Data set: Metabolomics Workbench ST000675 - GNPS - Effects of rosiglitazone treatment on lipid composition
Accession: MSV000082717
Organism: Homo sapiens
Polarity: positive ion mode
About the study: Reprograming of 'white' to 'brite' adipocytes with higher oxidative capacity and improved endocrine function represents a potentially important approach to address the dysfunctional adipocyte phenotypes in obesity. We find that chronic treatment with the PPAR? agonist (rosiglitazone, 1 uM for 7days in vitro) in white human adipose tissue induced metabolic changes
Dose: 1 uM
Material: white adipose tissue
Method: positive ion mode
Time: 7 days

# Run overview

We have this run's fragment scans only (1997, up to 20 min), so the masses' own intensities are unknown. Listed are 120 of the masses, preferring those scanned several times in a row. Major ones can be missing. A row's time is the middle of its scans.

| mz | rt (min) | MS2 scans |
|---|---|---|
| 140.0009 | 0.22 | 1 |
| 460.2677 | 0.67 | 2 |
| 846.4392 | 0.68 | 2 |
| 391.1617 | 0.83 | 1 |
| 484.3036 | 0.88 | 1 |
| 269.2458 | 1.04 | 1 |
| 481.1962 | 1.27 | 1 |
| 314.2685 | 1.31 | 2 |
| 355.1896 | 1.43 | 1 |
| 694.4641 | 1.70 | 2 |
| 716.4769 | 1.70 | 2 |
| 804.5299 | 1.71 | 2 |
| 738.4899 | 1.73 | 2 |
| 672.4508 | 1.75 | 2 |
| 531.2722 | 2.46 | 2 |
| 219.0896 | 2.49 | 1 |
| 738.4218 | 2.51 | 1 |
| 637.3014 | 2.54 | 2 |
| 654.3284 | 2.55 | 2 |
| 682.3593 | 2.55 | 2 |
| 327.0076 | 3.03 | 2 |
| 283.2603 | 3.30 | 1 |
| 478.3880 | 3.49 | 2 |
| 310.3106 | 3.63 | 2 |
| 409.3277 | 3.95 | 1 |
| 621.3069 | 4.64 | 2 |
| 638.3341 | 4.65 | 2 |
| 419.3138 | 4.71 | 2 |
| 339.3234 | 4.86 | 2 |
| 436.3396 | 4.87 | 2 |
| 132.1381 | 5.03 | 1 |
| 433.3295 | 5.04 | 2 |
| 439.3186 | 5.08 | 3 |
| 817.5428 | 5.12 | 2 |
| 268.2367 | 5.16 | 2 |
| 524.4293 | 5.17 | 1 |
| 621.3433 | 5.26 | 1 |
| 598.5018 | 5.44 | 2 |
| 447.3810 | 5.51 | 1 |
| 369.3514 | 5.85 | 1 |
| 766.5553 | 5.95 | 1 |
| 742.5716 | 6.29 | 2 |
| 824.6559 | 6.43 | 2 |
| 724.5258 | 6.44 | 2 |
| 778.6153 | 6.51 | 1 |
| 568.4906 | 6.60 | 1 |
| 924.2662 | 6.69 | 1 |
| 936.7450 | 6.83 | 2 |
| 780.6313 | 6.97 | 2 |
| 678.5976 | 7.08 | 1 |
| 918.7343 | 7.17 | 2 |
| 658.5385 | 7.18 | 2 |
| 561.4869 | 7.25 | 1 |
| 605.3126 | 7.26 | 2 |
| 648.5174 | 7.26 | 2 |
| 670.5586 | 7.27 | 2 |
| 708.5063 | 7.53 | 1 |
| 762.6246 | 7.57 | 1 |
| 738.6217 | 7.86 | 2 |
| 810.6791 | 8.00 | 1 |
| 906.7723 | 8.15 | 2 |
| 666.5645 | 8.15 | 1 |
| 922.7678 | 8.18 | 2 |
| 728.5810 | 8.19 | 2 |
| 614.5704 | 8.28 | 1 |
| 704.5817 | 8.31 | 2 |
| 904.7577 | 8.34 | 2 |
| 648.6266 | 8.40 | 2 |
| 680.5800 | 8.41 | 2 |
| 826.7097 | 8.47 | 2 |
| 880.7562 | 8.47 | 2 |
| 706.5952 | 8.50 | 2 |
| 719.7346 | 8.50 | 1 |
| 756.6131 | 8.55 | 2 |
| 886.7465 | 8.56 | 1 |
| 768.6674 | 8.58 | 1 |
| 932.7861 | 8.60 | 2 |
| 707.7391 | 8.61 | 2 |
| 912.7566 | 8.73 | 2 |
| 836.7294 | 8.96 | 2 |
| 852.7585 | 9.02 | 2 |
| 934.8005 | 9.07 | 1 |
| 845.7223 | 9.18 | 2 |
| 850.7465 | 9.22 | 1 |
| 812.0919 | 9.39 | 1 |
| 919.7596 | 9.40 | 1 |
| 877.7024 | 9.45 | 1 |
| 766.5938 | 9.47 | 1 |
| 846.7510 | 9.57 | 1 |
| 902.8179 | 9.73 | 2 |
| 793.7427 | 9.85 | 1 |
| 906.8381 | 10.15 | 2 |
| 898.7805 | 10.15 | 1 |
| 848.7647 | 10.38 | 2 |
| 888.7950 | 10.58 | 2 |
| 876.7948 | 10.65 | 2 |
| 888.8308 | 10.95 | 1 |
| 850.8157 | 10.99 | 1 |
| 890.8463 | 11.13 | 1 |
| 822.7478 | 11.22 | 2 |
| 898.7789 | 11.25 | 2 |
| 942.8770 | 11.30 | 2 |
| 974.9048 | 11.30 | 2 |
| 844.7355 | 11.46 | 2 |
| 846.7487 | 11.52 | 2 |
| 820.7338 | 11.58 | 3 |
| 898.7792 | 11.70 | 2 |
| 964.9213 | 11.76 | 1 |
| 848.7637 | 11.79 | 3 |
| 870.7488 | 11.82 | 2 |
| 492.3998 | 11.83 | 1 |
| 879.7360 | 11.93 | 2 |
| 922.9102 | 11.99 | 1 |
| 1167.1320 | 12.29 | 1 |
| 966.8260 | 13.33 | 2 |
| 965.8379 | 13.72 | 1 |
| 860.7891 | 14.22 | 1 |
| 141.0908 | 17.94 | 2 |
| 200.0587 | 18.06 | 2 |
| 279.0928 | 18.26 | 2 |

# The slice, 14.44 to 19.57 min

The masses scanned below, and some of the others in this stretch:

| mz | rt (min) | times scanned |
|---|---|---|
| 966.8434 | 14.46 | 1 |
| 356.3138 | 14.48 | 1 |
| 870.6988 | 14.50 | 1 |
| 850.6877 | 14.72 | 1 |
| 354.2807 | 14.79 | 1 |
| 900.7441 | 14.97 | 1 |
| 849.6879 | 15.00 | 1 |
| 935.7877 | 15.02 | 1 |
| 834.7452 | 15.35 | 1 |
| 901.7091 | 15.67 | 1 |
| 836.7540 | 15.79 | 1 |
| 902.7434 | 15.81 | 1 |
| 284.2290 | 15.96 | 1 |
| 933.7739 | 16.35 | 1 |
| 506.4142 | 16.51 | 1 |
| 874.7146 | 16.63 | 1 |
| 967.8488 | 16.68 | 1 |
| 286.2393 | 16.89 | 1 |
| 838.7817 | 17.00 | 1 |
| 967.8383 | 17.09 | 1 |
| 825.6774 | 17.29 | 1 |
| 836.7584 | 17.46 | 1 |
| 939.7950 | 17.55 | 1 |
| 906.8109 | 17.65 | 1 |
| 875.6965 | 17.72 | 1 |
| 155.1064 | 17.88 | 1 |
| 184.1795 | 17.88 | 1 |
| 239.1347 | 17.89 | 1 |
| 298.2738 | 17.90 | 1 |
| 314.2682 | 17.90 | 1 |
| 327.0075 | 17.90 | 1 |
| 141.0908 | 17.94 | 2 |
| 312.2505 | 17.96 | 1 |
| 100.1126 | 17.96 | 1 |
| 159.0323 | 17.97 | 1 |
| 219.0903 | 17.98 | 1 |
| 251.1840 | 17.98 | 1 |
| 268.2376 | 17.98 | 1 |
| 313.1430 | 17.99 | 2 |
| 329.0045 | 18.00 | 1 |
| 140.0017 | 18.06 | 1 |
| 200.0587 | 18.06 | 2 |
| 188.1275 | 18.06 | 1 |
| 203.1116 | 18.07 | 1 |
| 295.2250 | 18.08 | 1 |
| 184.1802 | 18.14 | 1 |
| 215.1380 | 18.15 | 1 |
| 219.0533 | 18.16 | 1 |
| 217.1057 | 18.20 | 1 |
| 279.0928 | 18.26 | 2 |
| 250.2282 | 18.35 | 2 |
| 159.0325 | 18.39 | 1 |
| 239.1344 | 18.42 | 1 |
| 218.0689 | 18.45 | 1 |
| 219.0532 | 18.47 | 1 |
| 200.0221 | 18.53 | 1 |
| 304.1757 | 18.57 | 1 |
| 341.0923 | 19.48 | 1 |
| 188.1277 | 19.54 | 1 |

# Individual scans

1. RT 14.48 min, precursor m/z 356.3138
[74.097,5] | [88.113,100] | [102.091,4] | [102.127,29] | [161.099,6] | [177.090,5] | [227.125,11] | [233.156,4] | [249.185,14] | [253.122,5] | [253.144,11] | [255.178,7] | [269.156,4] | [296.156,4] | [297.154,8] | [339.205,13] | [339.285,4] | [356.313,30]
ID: Ranked ion formulas (unconfirmed): C21H42NO3+ 0.52. The first would be C21H41NO3 as [M+H]+. Assuming C21H42NO3+: assigned product ions: 102.127 C6H16N+, 88.113 C5H14N+, 74.097 C4H12N+.

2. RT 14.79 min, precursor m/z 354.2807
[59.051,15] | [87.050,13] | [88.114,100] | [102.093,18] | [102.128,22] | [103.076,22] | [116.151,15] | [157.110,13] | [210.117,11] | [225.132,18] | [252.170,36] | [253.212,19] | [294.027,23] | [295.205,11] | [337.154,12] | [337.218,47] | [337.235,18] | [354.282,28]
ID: Low-mass fragments fit 103.076 C5H11O2+, 102.128 C6H16N+.

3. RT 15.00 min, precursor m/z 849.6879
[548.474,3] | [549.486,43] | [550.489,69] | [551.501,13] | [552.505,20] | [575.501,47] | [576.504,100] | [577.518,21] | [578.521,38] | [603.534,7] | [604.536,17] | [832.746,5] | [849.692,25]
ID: Best ion formula, uncertain: C53H94NaO6+.

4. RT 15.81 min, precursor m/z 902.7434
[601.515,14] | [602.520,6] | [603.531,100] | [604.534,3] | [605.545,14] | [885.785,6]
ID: Ion C55H100NO8+, likely [M+NH4]+ of C55H96O8; structure open. Estimated probability 0.88.
Assigned peaks:
- 601.515: C39H69O4+
- 603.531: C39H71O4+
- 605.545: C39H73O4+

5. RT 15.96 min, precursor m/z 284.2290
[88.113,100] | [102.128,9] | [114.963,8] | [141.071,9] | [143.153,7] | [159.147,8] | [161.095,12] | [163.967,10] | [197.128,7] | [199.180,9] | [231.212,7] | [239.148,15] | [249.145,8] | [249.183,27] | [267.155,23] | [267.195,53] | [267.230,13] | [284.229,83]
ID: Low-mass fragments fit 143.153 C8H19N2+, 102.128 C6H16N+.

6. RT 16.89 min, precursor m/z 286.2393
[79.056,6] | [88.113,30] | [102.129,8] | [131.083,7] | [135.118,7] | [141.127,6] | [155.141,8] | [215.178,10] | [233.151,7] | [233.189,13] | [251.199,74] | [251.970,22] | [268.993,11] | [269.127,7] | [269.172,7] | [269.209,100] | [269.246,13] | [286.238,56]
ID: Best ion formula, uncertain: C16H32NO3+. Estimated probability 0.79.
Assigned peaks:
- 88.113: C5H14N+ (C11H18O3 lost)
- 135.118: C10H15+
- 141.127: C9H17O+ (C7H15NO2 lost)
- 215.178: C16H23+
- 233.189: C16H25O+ (2 H2O + NH3 lost)
- 251.199: C16H27O2+ (H2O + NH3 lost)
- 269.209: C16H29O3+ (NH3 lost)
- 286.238: C16H32NO3+ (precursor)

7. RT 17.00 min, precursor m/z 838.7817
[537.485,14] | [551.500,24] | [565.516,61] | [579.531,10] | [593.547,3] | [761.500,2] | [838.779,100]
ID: Lipid: TG 49:0 (C52H100O6, [M+NH4]+). Sum composition; the individual chains are not resolved.
Assigned peaks:
- 537.485: C34H65O4+
- 551.500: C35H67O4+
- 565.516: C36H69O4+
- 579.531: C37H71O4+
- 593.547: C38H73O4+
- 838.779: C52H104NO6+ (precursor)

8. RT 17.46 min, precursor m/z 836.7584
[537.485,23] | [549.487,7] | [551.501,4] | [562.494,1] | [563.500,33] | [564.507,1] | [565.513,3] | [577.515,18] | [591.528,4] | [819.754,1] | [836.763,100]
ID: Ion C52H102NO6+, likely [M+NH4]+ of C52H98O6; structure open. Estimated probability 0.97. Likely class: Glycerolipids.
Assigned peaks:
- 537.485: C34H65O4+
- 549.487: C35H65O4+
- 551.501: C35H67O4+
- 563.500: C36H67O4+
- 577.515: C37H69O4+
- 836.763: C52H102NO6+ (precursor)

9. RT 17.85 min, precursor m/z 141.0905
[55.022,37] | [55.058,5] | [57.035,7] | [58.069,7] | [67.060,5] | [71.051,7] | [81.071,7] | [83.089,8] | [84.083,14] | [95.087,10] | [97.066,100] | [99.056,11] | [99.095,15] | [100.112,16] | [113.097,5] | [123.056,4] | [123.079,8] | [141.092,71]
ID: The ion is C8H13O2+.

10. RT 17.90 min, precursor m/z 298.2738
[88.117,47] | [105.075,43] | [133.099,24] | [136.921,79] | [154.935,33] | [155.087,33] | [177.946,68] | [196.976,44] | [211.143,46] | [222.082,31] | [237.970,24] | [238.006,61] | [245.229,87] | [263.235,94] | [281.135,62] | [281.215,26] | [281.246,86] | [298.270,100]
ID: No confident match or formula.

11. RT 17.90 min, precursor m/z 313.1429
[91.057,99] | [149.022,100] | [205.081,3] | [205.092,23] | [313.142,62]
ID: Best ion formula, uncertain: C19H21O4+. This scan alone may not settle the call.

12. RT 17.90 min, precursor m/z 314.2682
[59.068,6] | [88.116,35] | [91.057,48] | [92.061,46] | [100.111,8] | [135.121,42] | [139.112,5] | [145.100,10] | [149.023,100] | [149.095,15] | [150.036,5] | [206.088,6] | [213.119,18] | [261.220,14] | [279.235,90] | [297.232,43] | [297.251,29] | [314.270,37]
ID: Best ion formula, uncertain: C18H36NO3+.

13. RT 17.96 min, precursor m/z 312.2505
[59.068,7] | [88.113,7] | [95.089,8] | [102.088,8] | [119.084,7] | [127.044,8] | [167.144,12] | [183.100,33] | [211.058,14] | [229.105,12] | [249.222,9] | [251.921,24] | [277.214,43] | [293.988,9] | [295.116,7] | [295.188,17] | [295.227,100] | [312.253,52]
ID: Best ion formula, uncertain: C18H34NO3+. Estimated probability 0.84.
Assigned peaks:
- 88.113: C5H14N+
- 167.144: C11H19O+ (C7H15NO2 lost)
- 183.100: C10H15O3+ (C8H19N lost)
- 249.222: C17H29O+ (CH5NO2 lost)
- 277.214: C18H29O2+ (H2O + NH3 lost)
- 295.227: C18H31O3+ (NH3 lost)
- 312.253: C18H34NO3+ (precursor)
Candidates for C18H30O3 [M+NH4]+, with the chance of each:
- 8-(5-hexylfuran-2-yl)octanoic acid, CCCCCCc1ccc(CCCCCCCC(=O)O)o1: 0.25
- 5-pentyl-2-furannonanoic acid, CCCCCc1ccc(CCCCCCCCC(=O)O)o1: 0.05
- none of these: 0.70

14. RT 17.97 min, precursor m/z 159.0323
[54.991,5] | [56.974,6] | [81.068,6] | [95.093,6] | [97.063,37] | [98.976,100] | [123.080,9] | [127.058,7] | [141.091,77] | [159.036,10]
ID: Reads as inorganic or metal-containing ion. This scan alone may not settle the call. Estimated probability 0.66.

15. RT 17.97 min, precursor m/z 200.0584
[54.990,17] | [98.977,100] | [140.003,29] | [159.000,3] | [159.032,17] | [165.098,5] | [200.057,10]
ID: Probably not a sample metabolite as such: calcium adduct ion, CaC7H14NO3+. Estimated probability 0.58.

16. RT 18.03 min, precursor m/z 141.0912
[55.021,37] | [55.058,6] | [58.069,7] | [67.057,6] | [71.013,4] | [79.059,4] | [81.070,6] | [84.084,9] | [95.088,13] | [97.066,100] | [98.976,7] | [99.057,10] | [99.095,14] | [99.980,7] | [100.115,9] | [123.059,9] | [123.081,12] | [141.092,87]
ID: The ion is C8H13O2+. This scan alone may not settle the call. Estimated probability 0.95.
Assigned peaks:
- 71.013: C3H3O2+ (C5H10 lost)
- 81.070: C6H9+ (C2H4O2 lost)
- 97.066: C6H9O+ (C2H4O lost)
- 123.081: C8H11O+ (H2O lost)
- 141.092: C8H13O2+ (precursor)

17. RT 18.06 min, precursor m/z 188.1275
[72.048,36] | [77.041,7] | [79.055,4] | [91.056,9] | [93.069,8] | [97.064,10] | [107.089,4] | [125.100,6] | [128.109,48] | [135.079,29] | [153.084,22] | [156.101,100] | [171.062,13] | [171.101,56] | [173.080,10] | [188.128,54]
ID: Ion C9H18NO3+, likely [M+H]+ of C9H17NO3; structure open. Estimated probability 0.91.
Assigned peaks:
- 79.055: C6H7+
- 91.056: C7H7+
- 93.069: C7H9+
- 97.064: C6H9O+ (C3H9NO2 lost)
- 135.079: C9H11O+ (2 H2O + NH3 lost)
- 156.101: C8H14NO2+ (CH4O lost)
- 171.101: C9H15O3+ (NH3 lost)
- 188.128: C9H18NO3+ (precursor)
Candidates for C9H17NO3 [M+H]+, with the chance of each:
- methyl 6-(dimethylamino)-6-oxohexanoate, COC(=O)CCCCC(=O)N(C)C: 0.07
- 7-(dimethylamino)-7-oxoheptanoic acid, CN(C)C(=O)CCCCCC(=O)O: 0.06
- methyl 5-(dimethylamino)-2-methyl-5-oxopentanoate, COC(=O)C(C)CCC(=O)N(C)C: 0.05
- none of these: 0.82

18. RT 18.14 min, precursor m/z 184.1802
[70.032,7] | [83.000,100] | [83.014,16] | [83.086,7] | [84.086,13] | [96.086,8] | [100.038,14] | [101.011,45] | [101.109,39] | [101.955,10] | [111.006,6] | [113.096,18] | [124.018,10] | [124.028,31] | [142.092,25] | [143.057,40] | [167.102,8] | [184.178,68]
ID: Low-mass fragments fit 83.086 C6H11+.

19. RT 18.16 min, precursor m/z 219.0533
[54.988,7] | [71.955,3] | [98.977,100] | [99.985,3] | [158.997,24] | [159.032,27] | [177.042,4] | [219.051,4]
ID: Reads as metal adduct ion. Estimated probability 0.60.

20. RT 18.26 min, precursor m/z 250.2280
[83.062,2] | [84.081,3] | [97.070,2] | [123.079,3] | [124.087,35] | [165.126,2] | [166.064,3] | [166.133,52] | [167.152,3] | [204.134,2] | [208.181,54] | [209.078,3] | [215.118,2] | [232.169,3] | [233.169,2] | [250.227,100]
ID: Ion C15H28N3+, likely [M+H]+ of C15H27N3; structure open. Estimated probability 0.85.
Assigned peaks:
- 84.081: C5H10N+ (C10H18N2 lost)
- 124.087: C6H10N3+ (C9H18 lost)
- 166.133: C9H16N3+ (C6H12 lost)
- 208.181: C12H22N3+ (C3H6 lost)
- 250.227: C15H28N3+ (precursor)

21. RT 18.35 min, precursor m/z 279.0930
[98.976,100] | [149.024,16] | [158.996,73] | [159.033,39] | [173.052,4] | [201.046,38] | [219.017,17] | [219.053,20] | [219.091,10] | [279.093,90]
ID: The ion is C18H16OP+. Much of the strong signal is not assigned to this ion.

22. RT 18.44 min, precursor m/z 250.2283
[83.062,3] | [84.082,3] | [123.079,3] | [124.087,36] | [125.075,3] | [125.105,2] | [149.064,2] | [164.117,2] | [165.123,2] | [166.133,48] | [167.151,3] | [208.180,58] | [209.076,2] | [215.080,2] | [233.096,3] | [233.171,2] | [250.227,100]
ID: Ion C15H28N3+, likely [M+H]+ of C15H27N3; structure open. Estimated probability 0.85.
Assigned peaks:
- 84.082: C5H10N+ (C10H18N2 lost)
- 124.087: C6H10N3+ (C9H18 lost)
- 166.133: C9H16N3+ (C6H12 lost)
- 208.180: C12H22N3+ (C3H6 lost)
- 250.227: C15H28N3+ (precursor)

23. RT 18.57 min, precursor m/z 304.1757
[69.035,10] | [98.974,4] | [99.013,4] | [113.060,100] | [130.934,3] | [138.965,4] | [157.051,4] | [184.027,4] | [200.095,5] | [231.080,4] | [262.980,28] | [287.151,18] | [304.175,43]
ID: Tentatively C=C(C)C(=O)OCCOCCOCCOC(=O)C(=C)C or a related isomer (C14H22O6, [M+NH4]+). Estimated probability 0.52.
Assigned peaks:
- 113.060: C6H9O2+ (C8H17NO4 lost)
- 157.051: C7H9O4+ (C7H17NO2 lost)
- 287.151: C14H23O6+ (NH3 lost)
- 304.175: C14H26NO6+ (precursor)
Candidates for C14H22O6 [M+NH4]+, with the chance of each:
- C=C(C)C(=O)OCCOCCOCCOC(=O)C(=C)C: 0.41
- none of these: 0.59

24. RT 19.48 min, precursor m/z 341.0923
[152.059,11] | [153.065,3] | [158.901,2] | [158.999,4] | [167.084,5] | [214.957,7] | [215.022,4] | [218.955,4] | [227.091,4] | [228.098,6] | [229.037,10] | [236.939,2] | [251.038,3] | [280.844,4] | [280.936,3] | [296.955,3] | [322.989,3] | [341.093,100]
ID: Ion C19H18O4P+, likely [M+H]+ of C19H17O4P; structure open.

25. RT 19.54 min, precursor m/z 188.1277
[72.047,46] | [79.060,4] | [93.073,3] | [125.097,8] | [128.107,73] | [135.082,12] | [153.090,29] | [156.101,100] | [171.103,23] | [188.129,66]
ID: Ion C9H18NO3+, likely [M+H]+ of C9H17NO3; structure open. Estimated probability 0.96.
Assigned peaks:
- 125.097: C8H13O+ (CH5NO2 lost)
- 128.107: C7H14NO+ (C2H4O2 lost)
- 135.082: C9H11O+ (2 H2O + NH3 lost)
- 153.090: C9H13O2+ (H2O + NH3 lost)
- 156.101: C8H14NO2+ (CH4O lost)
- 171.103: C9H15O3+ (NH3 lost)
- 188.129: C9H18NO3+ (precursor)
Candidates for C9H17NO3 [M+H]+, with the chance of each:
- methyl 6-(dimethylamino)-6-oxohexanoate, COC(=O)CCCCC(=O)N(C)C: 0.07
- 7-(dimethylamino)-7-oxoheptanoic acid, CN(C)C(=O)CCCCCC(=O)O: 0.06
- methyl 5-(dimethylamino)-2-methyl-5-oxopentanoate, COC(=O)C(C)CCC(=O)N(C)C: 0.05
- none of these: 0.82

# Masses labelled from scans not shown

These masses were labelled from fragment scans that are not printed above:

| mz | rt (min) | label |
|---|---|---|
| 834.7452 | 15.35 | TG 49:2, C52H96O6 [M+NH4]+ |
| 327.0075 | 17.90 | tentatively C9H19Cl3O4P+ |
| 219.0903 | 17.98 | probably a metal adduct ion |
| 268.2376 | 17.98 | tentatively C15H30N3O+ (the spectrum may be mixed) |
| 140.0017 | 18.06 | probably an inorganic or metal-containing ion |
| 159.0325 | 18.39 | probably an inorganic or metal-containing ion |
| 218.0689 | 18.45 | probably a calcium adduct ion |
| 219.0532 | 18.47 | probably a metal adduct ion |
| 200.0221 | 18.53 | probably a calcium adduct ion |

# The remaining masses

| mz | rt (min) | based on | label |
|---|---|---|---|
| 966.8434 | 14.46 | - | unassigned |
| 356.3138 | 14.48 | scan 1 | unassigned |
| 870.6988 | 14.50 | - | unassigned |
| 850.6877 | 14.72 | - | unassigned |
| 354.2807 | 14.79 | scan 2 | unassigned |
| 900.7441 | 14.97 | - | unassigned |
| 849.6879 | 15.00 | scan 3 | tentatively C53H94NaO6+ |
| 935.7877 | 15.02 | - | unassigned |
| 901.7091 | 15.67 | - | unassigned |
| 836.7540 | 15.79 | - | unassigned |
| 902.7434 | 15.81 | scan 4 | probably C55H96O8 [M+NH4]+ |
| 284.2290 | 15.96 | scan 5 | unassigned |
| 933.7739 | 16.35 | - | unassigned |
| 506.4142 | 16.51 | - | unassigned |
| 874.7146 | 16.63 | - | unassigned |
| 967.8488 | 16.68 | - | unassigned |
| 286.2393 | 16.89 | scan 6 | tentatively C16H32NO3+ |
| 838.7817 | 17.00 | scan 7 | TG 49:0, C52H100O6 [M+NH4]+ |
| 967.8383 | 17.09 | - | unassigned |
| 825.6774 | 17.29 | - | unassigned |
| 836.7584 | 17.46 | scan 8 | probably C52H98O6 [M+NH4]+ |
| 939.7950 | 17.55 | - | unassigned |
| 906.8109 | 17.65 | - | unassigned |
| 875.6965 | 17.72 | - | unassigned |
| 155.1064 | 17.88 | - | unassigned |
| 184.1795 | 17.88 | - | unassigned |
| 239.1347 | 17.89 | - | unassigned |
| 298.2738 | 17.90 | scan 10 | unassigned |
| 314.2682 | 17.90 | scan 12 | tentatively C18H36NO3+ |
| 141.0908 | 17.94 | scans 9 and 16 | probably C8H13O2+ |
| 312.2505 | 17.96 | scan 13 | tentatively C18H34NO3+ |
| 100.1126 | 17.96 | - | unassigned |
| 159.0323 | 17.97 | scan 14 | probably an inorganic or metal-containing ion |
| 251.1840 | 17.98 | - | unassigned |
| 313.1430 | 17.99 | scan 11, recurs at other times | tentatively C19H21O4+ (perhaps background, or a peak's tail) |
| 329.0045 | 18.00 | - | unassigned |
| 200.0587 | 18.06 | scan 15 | probably a calcium adduct ion |
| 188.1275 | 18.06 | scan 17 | probably C9H17NO3 [M+H]+ |
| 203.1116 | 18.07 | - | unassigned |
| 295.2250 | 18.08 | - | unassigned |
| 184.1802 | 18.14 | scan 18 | unassigned |
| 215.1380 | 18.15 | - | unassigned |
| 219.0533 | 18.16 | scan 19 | probably a metal adduct ion |
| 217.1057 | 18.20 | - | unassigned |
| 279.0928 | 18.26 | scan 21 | probably C18H16OP+ (the spectrum may be mixed) |
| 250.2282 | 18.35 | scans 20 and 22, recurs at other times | probably C15H27N3 [M+H]+ (perhaps background, or a peak's tail) |
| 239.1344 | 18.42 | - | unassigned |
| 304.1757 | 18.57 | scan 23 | tentatively C=C(C)C(=O)OCCOCCOCCOC(=O)C(=C)C or an isomer, C14H22O6 [M+NH4]+, usually a lab contaminant |
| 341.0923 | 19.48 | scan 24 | probably C19H17O4P [M+H]+ |
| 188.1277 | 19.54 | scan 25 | probably C9H17NO3 [M+H]+ |